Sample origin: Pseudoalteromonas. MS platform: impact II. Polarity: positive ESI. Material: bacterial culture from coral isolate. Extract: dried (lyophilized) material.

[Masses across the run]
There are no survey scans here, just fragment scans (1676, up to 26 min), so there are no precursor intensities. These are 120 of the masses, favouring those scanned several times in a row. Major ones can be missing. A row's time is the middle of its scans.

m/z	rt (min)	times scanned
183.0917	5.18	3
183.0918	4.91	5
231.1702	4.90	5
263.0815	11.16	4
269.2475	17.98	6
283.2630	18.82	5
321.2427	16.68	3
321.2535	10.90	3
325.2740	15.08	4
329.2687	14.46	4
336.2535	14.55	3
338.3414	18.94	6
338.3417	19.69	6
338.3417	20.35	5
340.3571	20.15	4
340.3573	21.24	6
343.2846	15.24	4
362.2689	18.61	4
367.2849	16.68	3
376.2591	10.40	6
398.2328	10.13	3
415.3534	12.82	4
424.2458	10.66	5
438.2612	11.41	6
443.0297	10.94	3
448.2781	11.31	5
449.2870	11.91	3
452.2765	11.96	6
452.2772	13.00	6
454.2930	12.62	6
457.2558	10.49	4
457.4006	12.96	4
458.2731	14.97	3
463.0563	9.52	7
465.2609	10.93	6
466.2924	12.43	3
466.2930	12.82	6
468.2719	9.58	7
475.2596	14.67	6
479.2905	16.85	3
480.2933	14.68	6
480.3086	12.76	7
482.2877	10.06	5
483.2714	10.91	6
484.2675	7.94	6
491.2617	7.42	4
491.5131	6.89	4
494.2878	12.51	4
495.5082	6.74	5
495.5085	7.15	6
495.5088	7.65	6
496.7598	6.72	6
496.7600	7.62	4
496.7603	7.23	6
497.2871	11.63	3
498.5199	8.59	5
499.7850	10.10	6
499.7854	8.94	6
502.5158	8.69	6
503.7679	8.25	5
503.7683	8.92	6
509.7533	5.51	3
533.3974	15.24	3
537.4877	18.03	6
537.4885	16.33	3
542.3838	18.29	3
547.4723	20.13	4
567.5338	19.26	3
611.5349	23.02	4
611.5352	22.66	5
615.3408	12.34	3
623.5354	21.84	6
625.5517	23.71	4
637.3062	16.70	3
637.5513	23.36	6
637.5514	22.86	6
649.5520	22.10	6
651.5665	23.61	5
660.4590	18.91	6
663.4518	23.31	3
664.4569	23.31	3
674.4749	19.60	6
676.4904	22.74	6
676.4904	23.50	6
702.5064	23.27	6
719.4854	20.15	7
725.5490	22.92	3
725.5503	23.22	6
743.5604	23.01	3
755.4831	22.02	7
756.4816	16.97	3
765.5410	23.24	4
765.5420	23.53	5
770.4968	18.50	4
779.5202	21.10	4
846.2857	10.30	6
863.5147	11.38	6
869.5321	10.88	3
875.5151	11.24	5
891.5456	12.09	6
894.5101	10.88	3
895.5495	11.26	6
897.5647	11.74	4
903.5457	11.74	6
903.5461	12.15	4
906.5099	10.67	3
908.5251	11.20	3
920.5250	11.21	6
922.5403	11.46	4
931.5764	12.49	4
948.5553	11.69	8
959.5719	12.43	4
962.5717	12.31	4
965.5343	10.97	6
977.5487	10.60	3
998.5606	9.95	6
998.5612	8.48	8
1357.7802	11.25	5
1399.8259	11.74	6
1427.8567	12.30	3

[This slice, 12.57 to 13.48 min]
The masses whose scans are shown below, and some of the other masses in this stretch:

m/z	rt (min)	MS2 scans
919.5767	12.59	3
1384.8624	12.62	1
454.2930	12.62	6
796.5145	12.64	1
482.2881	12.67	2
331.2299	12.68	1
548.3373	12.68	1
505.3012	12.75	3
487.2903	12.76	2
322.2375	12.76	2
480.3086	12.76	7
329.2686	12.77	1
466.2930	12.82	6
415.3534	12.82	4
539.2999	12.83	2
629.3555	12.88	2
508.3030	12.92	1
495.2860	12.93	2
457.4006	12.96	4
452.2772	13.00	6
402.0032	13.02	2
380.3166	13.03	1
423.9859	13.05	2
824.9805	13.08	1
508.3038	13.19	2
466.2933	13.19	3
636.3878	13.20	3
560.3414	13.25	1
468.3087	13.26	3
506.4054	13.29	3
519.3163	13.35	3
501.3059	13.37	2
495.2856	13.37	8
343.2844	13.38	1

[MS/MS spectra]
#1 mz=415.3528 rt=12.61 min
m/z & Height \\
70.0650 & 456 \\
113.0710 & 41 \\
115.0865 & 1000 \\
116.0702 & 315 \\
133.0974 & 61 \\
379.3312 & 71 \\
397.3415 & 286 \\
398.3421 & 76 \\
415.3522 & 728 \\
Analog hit: 3-hydroxyhexadecanoyl ornithine | CCCCCCCCCCCCCC(O)CC(=O)NC(CCCN)C(=O)O | [M+H]+ | delta +28.0313 | +C2H4. Likely C23H46N2O4, observed as [M+H]+. Reads as C2H4 more (chain two carbons longer, or two methyls). Treat the relationship as a lead only.
Peak formulas, by exact mass: 70.0650: C4H8N+; 113.0710: C5H9N2O+; 115.0865: C5H11N2O+; 116.0702: C5H10NO2+; 133.0974: C5H13N2O2+; 379.3312: C23H43N2O2+ (loss of 2 H2O); 397.3415: C23H45N2O3+ (loss of H2O); 415.3522: precursor

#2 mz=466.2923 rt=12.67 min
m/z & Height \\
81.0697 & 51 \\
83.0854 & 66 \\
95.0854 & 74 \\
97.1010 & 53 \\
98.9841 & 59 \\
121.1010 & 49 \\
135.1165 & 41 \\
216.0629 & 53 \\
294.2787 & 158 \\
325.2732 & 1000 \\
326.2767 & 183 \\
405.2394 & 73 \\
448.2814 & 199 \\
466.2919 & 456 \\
lysophosphatidylethanolamine; LPE 17:1; C22H44NO7P; [M+H]+.
Peak formulas, by exact mass: 81.0697: C6H9+; 83.0854: C6H11+; 95.0854: C7H11+; 97.1010: C7H13+; 98.9841: H4O4P+; 121.1010: C9H13+; 135.1165: C10H15+; 216.0629: C5H15NO6P+; 294.2787: C19H36NO+ (loss of C3H9O6P); 325.2732: C20H37O3+ (loss of C2H8NO4P); 405.2394: C20H38O6P+ (loss of C2H7NO); 448.2814: C22H43NO6P+ (loss of H2O); 466.2919: precursor

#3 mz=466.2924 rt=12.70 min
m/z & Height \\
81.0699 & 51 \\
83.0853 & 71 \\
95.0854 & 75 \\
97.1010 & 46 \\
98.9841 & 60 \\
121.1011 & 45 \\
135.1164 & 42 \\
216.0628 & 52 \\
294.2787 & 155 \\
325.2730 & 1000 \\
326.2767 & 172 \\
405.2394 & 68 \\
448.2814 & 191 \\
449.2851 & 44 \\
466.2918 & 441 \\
Level 3: LPE 17:1 | C22H44NO7P | [M+H]+.
Peak formulas, by exact mass: 81.0699: C6H9+; 83.0853: C6H11+; 95.0854: C7H11+; 97.1010: C7H13+; 98.9841: H4O4P+; 121.1011: C9H13+; 135.1164: C10H15+; 216.0628: C5H15NO6P+; 294.2787: C19H36NO+ (loss of C3H9O6P); 325.2730: C20H37O3+ (loss of C2H8NO4P); 405.2394: C20H38O6P+ (loss of C2H7NO); 448.2814: C22H43NO6P+ (loss of H2O); 466.2918: precursor

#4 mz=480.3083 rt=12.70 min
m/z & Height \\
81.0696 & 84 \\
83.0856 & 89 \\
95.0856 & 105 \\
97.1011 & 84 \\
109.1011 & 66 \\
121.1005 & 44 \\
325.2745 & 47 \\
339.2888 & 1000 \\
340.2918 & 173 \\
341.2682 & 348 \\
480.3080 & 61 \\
Level 3: LPE 18:1 | C23H46NO7P | [M+H]+. The chain is known only by its carbons and double bonds.
Peak formulas, by exact mass: 81.0696: C6H9+; 83.0856: C6H11+; 95.0856: C7H11+; 97.1011: C7H13+; 109.1011: C8H13+; 121.1005: C9H13+; 325.2745: C20H37O3+ (loss of C3H10NO4P); 339.2888: C21H39O3+ (loss of C2H8NO4P); 341.2682: C20H37O4+ (loss of C3H10NO3P); 480.3080: precursor

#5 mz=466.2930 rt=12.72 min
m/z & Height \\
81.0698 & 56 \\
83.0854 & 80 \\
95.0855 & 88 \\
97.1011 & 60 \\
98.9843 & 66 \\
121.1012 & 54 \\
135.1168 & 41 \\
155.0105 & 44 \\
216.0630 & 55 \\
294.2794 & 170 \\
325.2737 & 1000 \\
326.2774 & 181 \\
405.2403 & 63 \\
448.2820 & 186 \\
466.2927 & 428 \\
Lipid: LPE 17:1 (C22H44NO7P, [M+H]+).
Peak formulas, by exact mass: 81.0698: C6H9+; 83.0854: C6H11+; 95.0855: C7H11+; 97.1011: C7H13+; 98.9843: H4O4P+; 121.1012: C9H13+; 135.1168: C10H15+; 155.0105: C3H8O5P+; 216.0630: C5H15NO6P+; 294.2794: C19H36NO+ (loss of C3H9O6P); 325.2737: C20H37O3+ (loss of C2H8NO4P); 405.2403: C20H38O6P+ (loss of C2H7NO); 448.2820: C22H43NO6P+ (loss of H2O); 466.2927: precursor

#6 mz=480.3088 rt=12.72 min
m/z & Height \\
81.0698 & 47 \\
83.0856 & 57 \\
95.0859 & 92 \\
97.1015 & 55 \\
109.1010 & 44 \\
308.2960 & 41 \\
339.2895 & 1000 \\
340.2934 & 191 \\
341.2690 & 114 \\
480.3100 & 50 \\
Lipid: LPE 18:1 (C23H46NO7P, [M+H]+).
Peak formulas, by exact mass: 81.0698: C6H9+; 83.0856: C6H11+; 95.0859: C7H11+; 97.1015: C7H13+; 109.1010: C8H13+; 308.2960: C20H38NO+ (loss of C3H9O6P); 339.2895: C21H39O3+ (loss of C2H8NO4P); 341.2690: C20H37O4+ (loss of C3H10NO3P); 480.3100: precursor

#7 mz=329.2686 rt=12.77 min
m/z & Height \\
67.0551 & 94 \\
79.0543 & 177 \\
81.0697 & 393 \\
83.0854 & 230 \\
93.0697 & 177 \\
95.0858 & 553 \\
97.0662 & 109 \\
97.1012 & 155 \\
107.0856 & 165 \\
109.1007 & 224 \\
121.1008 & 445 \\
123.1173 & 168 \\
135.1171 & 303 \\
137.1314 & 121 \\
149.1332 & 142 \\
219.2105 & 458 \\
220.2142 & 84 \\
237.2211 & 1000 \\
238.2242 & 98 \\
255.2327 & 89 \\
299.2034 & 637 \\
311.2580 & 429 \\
Composition C19H37O4+; not identified further. Estimated probability 1.00.
Peak formulas, by exact mass: 67.0551: C5H7+; 79.0543: C6H7+; 81.0697: C6H9+; 83.0854: C6H11+; 93.0697: C7H9+; 95.0858: C7H11+; 97.1012: C7H13+; 107.0856: C8H11+; 109.1007: C8H13+; 121.1008: C9H13+; 123.1173: C9H15+; 135.1171: C10H15+; 137.1314: C10H17+ (loss of C9H20O4); 149.1332: C11H17+; 219.2105: C16H27+; 237.2211: C16H29O+ (loss of C3H8O3); 255.2327: C16H31O2+ (loss of C3H6O2); 311.2580: C19H35O3+ (loss of H2O)

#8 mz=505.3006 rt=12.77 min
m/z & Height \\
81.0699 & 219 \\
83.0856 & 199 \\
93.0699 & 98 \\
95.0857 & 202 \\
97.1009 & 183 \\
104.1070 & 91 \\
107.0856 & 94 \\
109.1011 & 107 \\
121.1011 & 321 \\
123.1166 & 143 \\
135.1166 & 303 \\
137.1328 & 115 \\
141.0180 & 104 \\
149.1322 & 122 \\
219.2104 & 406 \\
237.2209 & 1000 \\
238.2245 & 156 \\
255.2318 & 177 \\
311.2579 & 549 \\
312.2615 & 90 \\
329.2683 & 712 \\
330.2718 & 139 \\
Ion C25H45O10+, likely [M+H]+ of C25H44O10; structure open. Estimated probability 0.96.
Peak formulas, by exact mass: 81.0699: C6H9+; 83.0856: C6H11+; 93.0699: C7H9+; 95.0857: C7H11+; 97.1009: C7H13+; 107.0856: C8H11+; 109.1011: C8H13+; 121.1011: C9H13+; 123.1166: C9H15+; 135.1166: C10H15+; 137.1328: C10H17+; 141.0180: C6H5O4+; 149.1322: C11H17+; 219.2104: C16H27+; 237.2209: C16H29O+; 255.2318: C16H31O2+; 311.2579: C19H35O3+ (loss of C6H10O7); 329.2683: C19H37O4+ (loss of C6H8O6)

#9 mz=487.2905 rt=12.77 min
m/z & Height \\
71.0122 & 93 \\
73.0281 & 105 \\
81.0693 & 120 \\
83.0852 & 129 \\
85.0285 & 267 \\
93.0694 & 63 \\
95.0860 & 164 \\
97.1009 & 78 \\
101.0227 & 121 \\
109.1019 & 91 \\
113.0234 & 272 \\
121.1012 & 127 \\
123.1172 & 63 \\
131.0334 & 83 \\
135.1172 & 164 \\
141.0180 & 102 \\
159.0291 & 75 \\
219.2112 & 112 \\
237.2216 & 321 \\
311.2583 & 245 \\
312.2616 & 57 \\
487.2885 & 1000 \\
Appears at about the same time as scan 8, and the two masses fit one molecule, C25H44O10, as [M+H]+ there and [M+H-H2O]+ here. So this ion is probably C25H43O9+.
Peak formulas, by exact mass: 71.0122: C3H3O2+; 73.0281: C3H5O2+; 81.0693: C6H9+; 83.0852: C6H11+; 85.0285: C4H5O2+; 93.0694: C7H9+; 95.0860: C7H11+; 97.1009: C7H13+; 101.0227: C4H5O3+; 109.1019: C8H13+; 113.0234: C5H5O3+; 121.1012: C9H13+; 123.1172: C9H15+; 131.0334: C5H7O4+; 135.1172: C10H15+; 141.0180: C6H5O4+; 159.0291: C6H7O5+; 219.2112: C16H27+; 237.2216: C16H29O+; 311.2583: C19H35O3+ (loss of C6H8O6); 487.2885: precursor

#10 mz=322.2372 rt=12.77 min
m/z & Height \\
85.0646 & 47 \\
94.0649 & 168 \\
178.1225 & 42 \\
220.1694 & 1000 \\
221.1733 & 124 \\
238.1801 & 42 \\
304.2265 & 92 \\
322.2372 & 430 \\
Composition C19H32NO3+; not identified further. Estimated probability 0.98.
Peak formulas, by exact mass: 85.0646: C5H9O+; 94.0649: C6H8N+; 178.1225: C11H16NO+ (loss of C8H16O2); 220.1694: C14H22NO+ (loss of C5H10O2); 238.1801: C14H24NO2+ (loss of C5H8O); 304.2265: C19H30NO2+ (loss of H2O); 322.2372: precursor

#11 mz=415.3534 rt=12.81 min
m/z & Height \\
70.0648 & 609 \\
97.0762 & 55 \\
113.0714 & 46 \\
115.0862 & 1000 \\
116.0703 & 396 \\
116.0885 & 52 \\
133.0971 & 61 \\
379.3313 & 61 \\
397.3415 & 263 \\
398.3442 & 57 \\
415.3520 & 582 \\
Level 3: related to the [M+H]+ ion of 3-hydroxyhexadecanoyl ornithine, CCCCCCCCCCCCCC(O)CC(=O)NC(CCCN)C(=O)O, with +C2H4 (+28.0313 Da). Formula C23H46N2O4, [M+H]+. The formula is firmer than the structure.
Peak formulas, by exact mass: 70.0648: C4H8N+; 113.0714: C5H9N2O+; 115.0862: C5H11N2O+; 116.0703: C5H10NO2+; 133.0971: C5H13N2O2+; 379.3313: C23H43N2O2+ (loss of 2 H2O); 397.3415: C23H45N2O3+ (loss of H2O); 415.3520: precursor

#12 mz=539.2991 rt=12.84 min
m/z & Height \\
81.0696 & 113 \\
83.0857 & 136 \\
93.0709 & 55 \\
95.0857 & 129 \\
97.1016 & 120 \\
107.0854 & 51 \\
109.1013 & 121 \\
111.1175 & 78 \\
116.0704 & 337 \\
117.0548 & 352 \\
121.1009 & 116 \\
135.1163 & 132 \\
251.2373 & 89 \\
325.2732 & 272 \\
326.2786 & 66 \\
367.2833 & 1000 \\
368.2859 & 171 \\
Best ion formula, uncertain: C25H48O10P+.
Peak formulas, by exact mass: 81.0696: C6H9+; 83.0857: C6H11+; 95.0857: C7H11+; 97.1016: C7H13+; 107.0854: C8H11+; 109.1013: C8H13+; 111.1175: C8H15+; 117.0548: C5H9O3+; 121.1009: C9H13+; 135.1163: C10H15+; 251.2373: C17H31O+; 325.2732: C20H37O3+; 367.2833: C22H39O4+ (loss of C3H9O6P)

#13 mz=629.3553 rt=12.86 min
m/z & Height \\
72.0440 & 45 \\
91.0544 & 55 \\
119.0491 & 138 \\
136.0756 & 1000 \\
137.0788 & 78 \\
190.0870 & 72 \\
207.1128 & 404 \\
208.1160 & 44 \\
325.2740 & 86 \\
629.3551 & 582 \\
By mass alone: 136.0756 C8H10NO+, 91.0544 C7H7+. Often a marker: 136.0756 (tyrosine immonium); isomers are possible. Formula: undetermined. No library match.

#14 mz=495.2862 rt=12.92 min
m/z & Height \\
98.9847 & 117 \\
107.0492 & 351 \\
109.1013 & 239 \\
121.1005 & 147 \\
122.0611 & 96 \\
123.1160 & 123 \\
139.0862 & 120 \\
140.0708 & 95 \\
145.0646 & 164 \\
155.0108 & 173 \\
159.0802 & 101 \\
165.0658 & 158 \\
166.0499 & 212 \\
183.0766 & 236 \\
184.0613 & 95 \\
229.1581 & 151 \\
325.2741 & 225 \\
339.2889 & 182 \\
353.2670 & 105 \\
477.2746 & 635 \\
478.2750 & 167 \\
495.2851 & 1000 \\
Ion C29H39N2O5+, likely [M+H]+ of C29H38N2O5; structure open. Estimated probability 0.90.
Peak formulas, by exact mass: 107.0492: C7H7O+; 109.1013: C8H13+; 121.1005: C9H13+; 123.1160: C9H15+; 139.0862: C7H11N2O+; 140.0708: C7H10NO2+; 145.0646: C10H9O+; 159.0802: C11H11O+; 165.0658: C8H9N2O2+; 166.0499: C8H8NO3+; 183.0766: C8H11N2O3+; 184.0613: C8H10NO4+; 229.1581: C16H21O+; 477.2746: C29H37N2O4+ (loss of H2O); 495.2851: precursor
Possible structures for C29H38N2O5 [M+H]+ (probability): Ikarugamycin epoxide, CCC1C(C)CC2C3CC4C=CC(O)=C5C(=O)NC(CCCNC(=O)C=CCC4C3C3OC3C12)C5=O: 13%; Xanthobaccin C, CCC1CC2CC3C4CC=CC(=O)NCCCC5NC(=O)C(=C5O)C(=O)C=CC4CC(=O)C3C2C1C: 13%; something else: 74%

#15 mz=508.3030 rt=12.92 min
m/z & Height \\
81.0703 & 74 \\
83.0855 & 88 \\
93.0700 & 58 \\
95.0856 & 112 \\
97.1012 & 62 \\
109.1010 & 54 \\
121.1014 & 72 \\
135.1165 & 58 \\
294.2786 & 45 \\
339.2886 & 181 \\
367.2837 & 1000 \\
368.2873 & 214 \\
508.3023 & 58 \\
Composition C24H47NO8P+; not identified further. Estimated probability 1.00. Class: Glycerophospholipids.
Peak formulas, by exact mass: 81.0703: C6H9+; 83.0855: C6H11+; 93.0700: C7H9+; 95.0856: C7H11+; 97.1012: C7H13+; 109.1010: C8H13+; 121.1014: C9H13+; 135.1165: C10H15+; 294.2786: C19H36NO+; 339.2886: C21H39O3+ (loss of C3H8NO5P); 367.2837: C22H39O4+ (loss of C2H8NO4P); 508.3023: precursor

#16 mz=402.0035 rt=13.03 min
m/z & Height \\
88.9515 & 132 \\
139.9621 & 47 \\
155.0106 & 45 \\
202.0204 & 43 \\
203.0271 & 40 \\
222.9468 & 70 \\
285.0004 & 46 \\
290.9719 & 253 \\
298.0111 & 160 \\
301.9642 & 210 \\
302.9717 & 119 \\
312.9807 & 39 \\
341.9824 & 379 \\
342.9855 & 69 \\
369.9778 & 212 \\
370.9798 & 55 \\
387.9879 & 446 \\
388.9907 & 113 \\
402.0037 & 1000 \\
Likely inorganic or metal-containing ion. Estimated probability 0.80.

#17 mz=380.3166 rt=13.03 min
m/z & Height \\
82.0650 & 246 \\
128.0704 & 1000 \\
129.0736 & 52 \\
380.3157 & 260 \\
Ion C23H42NO3+, likely [M+H]+ of C23H41NO3; structure open. Estimated probability 0.91.
Peak formulas, by exact mass: 82.0650: C5H8N+; 128.0704: C6H10NO2+; 380.3157: precursor

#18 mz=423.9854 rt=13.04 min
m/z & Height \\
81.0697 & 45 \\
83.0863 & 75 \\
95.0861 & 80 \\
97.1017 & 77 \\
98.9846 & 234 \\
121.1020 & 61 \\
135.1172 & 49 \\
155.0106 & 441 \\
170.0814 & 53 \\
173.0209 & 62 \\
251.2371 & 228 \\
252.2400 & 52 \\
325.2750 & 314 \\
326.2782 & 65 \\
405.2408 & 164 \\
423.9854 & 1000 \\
By mass alone: 170.0814 C8H12NO3+, 135.1172 C10H15+, 97.1017 C7H13+, 95.0861 C7H11+, 81.0697 C6H9+. Formula: undetermined. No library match.

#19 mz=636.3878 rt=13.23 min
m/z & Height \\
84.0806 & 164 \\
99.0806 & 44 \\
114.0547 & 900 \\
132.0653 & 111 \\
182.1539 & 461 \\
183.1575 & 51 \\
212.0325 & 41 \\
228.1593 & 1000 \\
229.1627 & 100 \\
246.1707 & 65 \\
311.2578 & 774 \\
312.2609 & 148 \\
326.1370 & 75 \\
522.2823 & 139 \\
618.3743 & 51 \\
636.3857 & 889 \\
Ion C31H59NO10P+, likely [M+H]+ of C31H58NO10P; structure open. Estimated probability 0.97. Class: Glycerophospholipids.
Peak formulas, by exact mass: 84.0806: C5H10N+; 99.0806: C6H11O+; 114.0547: C5H8NO2+; 132.0653: C5H10NO3+; 182.1539: C11H20NO+; 212.0325: C5H11NO6P+; 228.1593: C12H22NO3+; 246.1707: C12H24NO4+; 311.2578: C19H35O3+; 326.1370: C12H25NO7P+; 522.2823: C24H45NO9P+ (loss of C7H14O); 618.3743: C31H57NO9P+ (loss of H2O); 636.3857: precursor
Possible structures for C31H58NO10P [M+H]+ (probability): CCCCCCC=CCCCCCCCC(=O)OCC(O)COP(=O)(O)OCC(NC(=O)CCCCCCCC)C(=O)O: 45%; something else: 55%

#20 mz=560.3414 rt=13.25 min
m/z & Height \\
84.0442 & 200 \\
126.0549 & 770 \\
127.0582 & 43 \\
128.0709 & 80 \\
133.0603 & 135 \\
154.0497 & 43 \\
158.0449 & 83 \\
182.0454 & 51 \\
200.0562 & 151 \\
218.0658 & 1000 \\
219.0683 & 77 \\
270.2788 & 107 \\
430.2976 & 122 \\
By mass alone: 158.0449 C6H8NO4+, 128.0709 C6H10NO2+, 126.0549 C6H8NO2+, 84.0442 C4H6NO+. Often a marker: 84.0442 (glutamate or glutamine fragment); isomers are possible. Formula: undetermined. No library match.

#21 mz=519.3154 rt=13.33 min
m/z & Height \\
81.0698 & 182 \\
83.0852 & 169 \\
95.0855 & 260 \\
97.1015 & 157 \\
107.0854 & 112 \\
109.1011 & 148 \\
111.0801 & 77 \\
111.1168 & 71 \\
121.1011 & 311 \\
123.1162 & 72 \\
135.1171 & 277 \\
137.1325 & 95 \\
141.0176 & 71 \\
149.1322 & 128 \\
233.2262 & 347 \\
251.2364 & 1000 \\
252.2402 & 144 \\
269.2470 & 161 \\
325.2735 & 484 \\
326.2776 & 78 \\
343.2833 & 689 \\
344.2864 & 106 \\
Ion C26H47O10+, likely [M+H]+ of C26H46O10; structure open. Estimated probability 0.97.
Peak formulas, by exact mass: 81.0698: C6H9+; 83.0852: C6H11+; 95.0855: C7H11+; 97.1015: C7H13+; 107.0854: C8H11+; 109.1011: C8H13+; 111.0801: C7H11O+; 111.1168: C8H15+; 121.1011: C9H13+; 123.1162: C9H15+; 135.1171: C10H15+; 137.1325: C10H17+; 141.0176: C6H5O4+; 149.1322: C11H17+; 233.2262: C17H29+; 251.2364: C17H31O+; 269.2470: C17H33O2+; 325.2735: C20H37O3+ (loss of C6H10O7); 343.2833: C20H39O4+ (loss of C6H8O6)

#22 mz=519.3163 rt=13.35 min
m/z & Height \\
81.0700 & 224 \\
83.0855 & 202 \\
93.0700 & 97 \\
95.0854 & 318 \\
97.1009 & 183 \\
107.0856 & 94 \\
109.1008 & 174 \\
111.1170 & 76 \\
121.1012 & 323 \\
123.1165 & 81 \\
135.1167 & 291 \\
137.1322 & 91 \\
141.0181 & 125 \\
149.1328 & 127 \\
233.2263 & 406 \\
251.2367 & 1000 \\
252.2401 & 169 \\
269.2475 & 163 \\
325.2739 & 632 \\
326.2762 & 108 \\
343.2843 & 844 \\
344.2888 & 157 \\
Ion C26H47O10+, likely [M+H]+ of C26H46O10; structure open. Estimated probability 0.97.
Peak formulas, by exact mass: 81.0700: C6H9+; 83.0855: C6H11+; 93.0700: C7H9+; 95.0854: C7H11+; 97.1009: C7H13+; 107.0856: C8H11+; 109.1008: C8H13+; 111.1170: C8H15+; 121.1012: C9H13+; 123.1165: C9H15+; 135.1167: C10H15+; 137.1322: C10H17+; 141.0181: C6H5O4+; 149.1328: C11H17+; 233.2263: C17H29+; 251.2367: C17H31O+; 269.2475: C17H33O2+; 325.2739: C20H37O3+ (loss of C6H10O7); 343.2843: C20H39O4+ (loss of C6H8O6)

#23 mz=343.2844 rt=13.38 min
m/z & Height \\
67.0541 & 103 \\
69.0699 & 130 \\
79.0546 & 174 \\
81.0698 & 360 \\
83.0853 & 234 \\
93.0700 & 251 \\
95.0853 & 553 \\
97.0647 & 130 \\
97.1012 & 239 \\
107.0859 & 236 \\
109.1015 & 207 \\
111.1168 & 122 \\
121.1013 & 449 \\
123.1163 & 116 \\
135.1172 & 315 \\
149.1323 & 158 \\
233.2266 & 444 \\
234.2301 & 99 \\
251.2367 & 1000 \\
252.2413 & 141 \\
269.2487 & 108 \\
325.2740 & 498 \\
Composition C20H39O4+; not identified further. Estimated probability 1.00. Class: Glycerolipids.
Peak formulas, by exact mass: 67.0541: C5H7+; 69.0699: C5H9+; 79.0546: C6H7+; 81.0698: C6H9+; 83.0853: C6H11+; 93.0700: C7H9+; 95.0853: C7H11+; 97.0647: C6H9O+; 97.1012: C7H13+; 107.0859: C8H11+; 109.1015: C8H13+; 111.1168: C8H15+; 121.1013: C9H13+; 123.1163: C9H15+; 135.1172: C10H15+; 149.1323: C11H17+; 233.2266: C17H29+; 251.2367: C17H31O+ (loss of C3H8O3); 325.2740: C20H37O3+ (loss of H2O)

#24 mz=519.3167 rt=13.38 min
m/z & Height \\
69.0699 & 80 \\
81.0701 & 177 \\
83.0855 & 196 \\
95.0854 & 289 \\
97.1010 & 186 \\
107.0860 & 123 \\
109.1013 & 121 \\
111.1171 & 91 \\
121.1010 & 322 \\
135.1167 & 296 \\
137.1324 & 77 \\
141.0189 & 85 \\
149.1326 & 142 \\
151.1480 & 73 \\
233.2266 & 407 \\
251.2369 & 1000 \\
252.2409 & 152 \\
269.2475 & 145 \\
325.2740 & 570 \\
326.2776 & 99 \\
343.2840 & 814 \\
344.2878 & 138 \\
Ion C26H47O10+, likely [M+H]+ of C26H46O10; structure open. Estimated probability 0.97.
Peak formulas, by exact mass: 69.0699: C5H9+; 81.0701: C6H9+; 83.0855: C6H11+; 95.0854: C7H11+; 97.1010: C7H13+; 107.0860: C8H11+; 109.1013: C8H13+; 111.1171: C8H15+; 121.1010: C9H13+; 135.1167: C10H15+; 137.1324: C10H17+; 141.0189: C6H5O4+; 149.1326: C11H17+; 151.1480: C11H19+; 233.2266: C17H29+; 251.2369: C17H31O+; 269.2475: C17H33O2+; 325.2740: C20H37O3+ (loss of C6H10O7); 343.2840: C20H39O4+ (loss of C6H8O6)

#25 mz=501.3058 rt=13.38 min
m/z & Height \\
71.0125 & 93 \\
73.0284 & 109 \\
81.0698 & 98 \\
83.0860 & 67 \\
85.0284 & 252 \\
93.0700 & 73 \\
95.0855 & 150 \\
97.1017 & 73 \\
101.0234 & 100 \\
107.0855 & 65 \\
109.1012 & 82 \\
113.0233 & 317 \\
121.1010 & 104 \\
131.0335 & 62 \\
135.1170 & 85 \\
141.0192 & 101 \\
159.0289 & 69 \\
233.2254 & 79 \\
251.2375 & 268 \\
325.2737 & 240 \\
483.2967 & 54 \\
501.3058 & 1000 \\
Best ion formula, uncertain: C26H45O9+. Estimated probability 0.73.
Peak formulas, by exact mass: 71.0125: C3H3O2+; 73.0284: C3H5O2+; 81.0698: C6H9+; 83.0860: C6H11+; 85.0284: C4H5O2+; 93.0700: C7H9+; 95.0855: C7H11+; 97.1017: C7H13+; 101.0234: C4H5O3+; 107.0855: C8H11+; 109.1012: C8H13+; 113.0233: C5H5O3+; 121.1010: C9H13+; 131.0335: C5H7O4+; 135.1170: C10H15+; 141.0192: C6H5O4+; 159.0289: C6H7O5+; 233.2254: C17H29+; 251.2375: C17H31O+; 325.2737: C20H37O3+ (loss of C6H8O6); 483.2967: C26H43O8+ (loss of H2O); 501.3058: precursor

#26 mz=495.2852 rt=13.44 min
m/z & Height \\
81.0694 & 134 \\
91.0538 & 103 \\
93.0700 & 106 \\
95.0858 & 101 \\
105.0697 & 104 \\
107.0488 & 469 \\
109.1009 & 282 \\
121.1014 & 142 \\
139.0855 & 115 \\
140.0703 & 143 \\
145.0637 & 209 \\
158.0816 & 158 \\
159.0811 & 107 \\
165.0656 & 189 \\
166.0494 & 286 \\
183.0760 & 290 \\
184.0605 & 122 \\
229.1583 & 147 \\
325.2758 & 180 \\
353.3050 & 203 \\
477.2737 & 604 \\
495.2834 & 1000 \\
Composition C29H39N2O5+; not identified further. Estimated probability 0.97.
Peak formulas, by exact mass: 81.0694: C6H9+; 91.0538: C7H7+; 93.0700: C7H9+; 95.0858: C7H11+; 105.0697: C8H9+; 107.0488: C7H7O+; 109.1009: C8H13+; 121.1014: C9H13+; 140.0703: C7H10NO2+; 158.0816: C7H12NO3+; 159.0811: C11H11O+; 165.0656: C8H9N2O2+; 166.0494: C8H8NO3+; 183.0760: C8H11N2O3+; 184.0605: C8H10NO4+; 229.1583: C16H21O+; 325.2758: C23H35N+•; 477.2737: C29H37N2O4+ (loss of H2O); 495.2834: precursor

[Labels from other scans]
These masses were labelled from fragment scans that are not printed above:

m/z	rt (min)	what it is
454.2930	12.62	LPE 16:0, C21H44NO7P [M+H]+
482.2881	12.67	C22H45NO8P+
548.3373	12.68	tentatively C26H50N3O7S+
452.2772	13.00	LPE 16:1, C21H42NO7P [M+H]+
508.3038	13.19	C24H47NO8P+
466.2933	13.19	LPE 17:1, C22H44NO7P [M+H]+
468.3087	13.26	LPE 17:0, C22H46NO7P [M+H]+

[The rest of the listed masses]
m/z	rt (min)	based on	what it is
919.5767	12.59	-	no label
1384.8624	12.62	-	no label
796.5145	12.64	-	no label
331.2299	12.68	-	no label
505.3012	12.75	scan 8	probably C25H44O10 [M+H]+
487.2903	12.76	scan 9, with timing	probably [M+H-H2O]+ of the molecule that gives 505.3012 (C25H44O10)
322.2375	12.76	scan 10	C19H32NO3+
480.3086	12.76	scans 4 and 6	LPE 18:1, C23H46NO7P [M+H]+
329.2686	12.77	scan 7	C19H37O4+
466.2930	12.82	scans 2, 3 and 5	LPE 17:1, C22H44NO7P [M+H]+
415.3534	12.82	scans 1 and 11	probably C23H46N2O4 [M+H]+
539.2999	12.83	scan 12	tentatively C25H48O10P+
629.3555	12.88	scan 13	no label
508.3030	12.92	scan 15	C24H47NO8P+
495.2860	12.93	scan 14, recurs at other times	probably C29H38N2O5 [M+H]+ (perhaps background, or a peak's tail)
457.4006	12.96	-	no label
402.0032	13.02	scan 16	probably an inorganic or metal-containing ion
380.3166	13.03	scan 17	probably C23H41NO3 [M+H]+
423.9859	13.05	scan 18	no label
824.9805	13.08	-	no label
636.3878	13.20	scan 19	probably C31H58NO10P [M+H]+
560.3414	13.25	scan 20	no label
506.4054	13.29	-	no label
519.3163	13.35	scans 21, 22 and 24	probably C26H46O10 [M+H]+
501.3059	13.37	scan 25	tentatively C26H45O9+
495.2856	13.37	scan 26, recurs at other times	C29H39N2O5+ (perhaps background, or a peak's tail)
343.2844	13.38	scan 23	C20H39O4+

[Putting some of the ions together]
- At 12.75 min, 2 masses probably come from one molecule, C25H44O10: 505.3012 [M+H]+ and 487.2903 [M+H-H2O]+.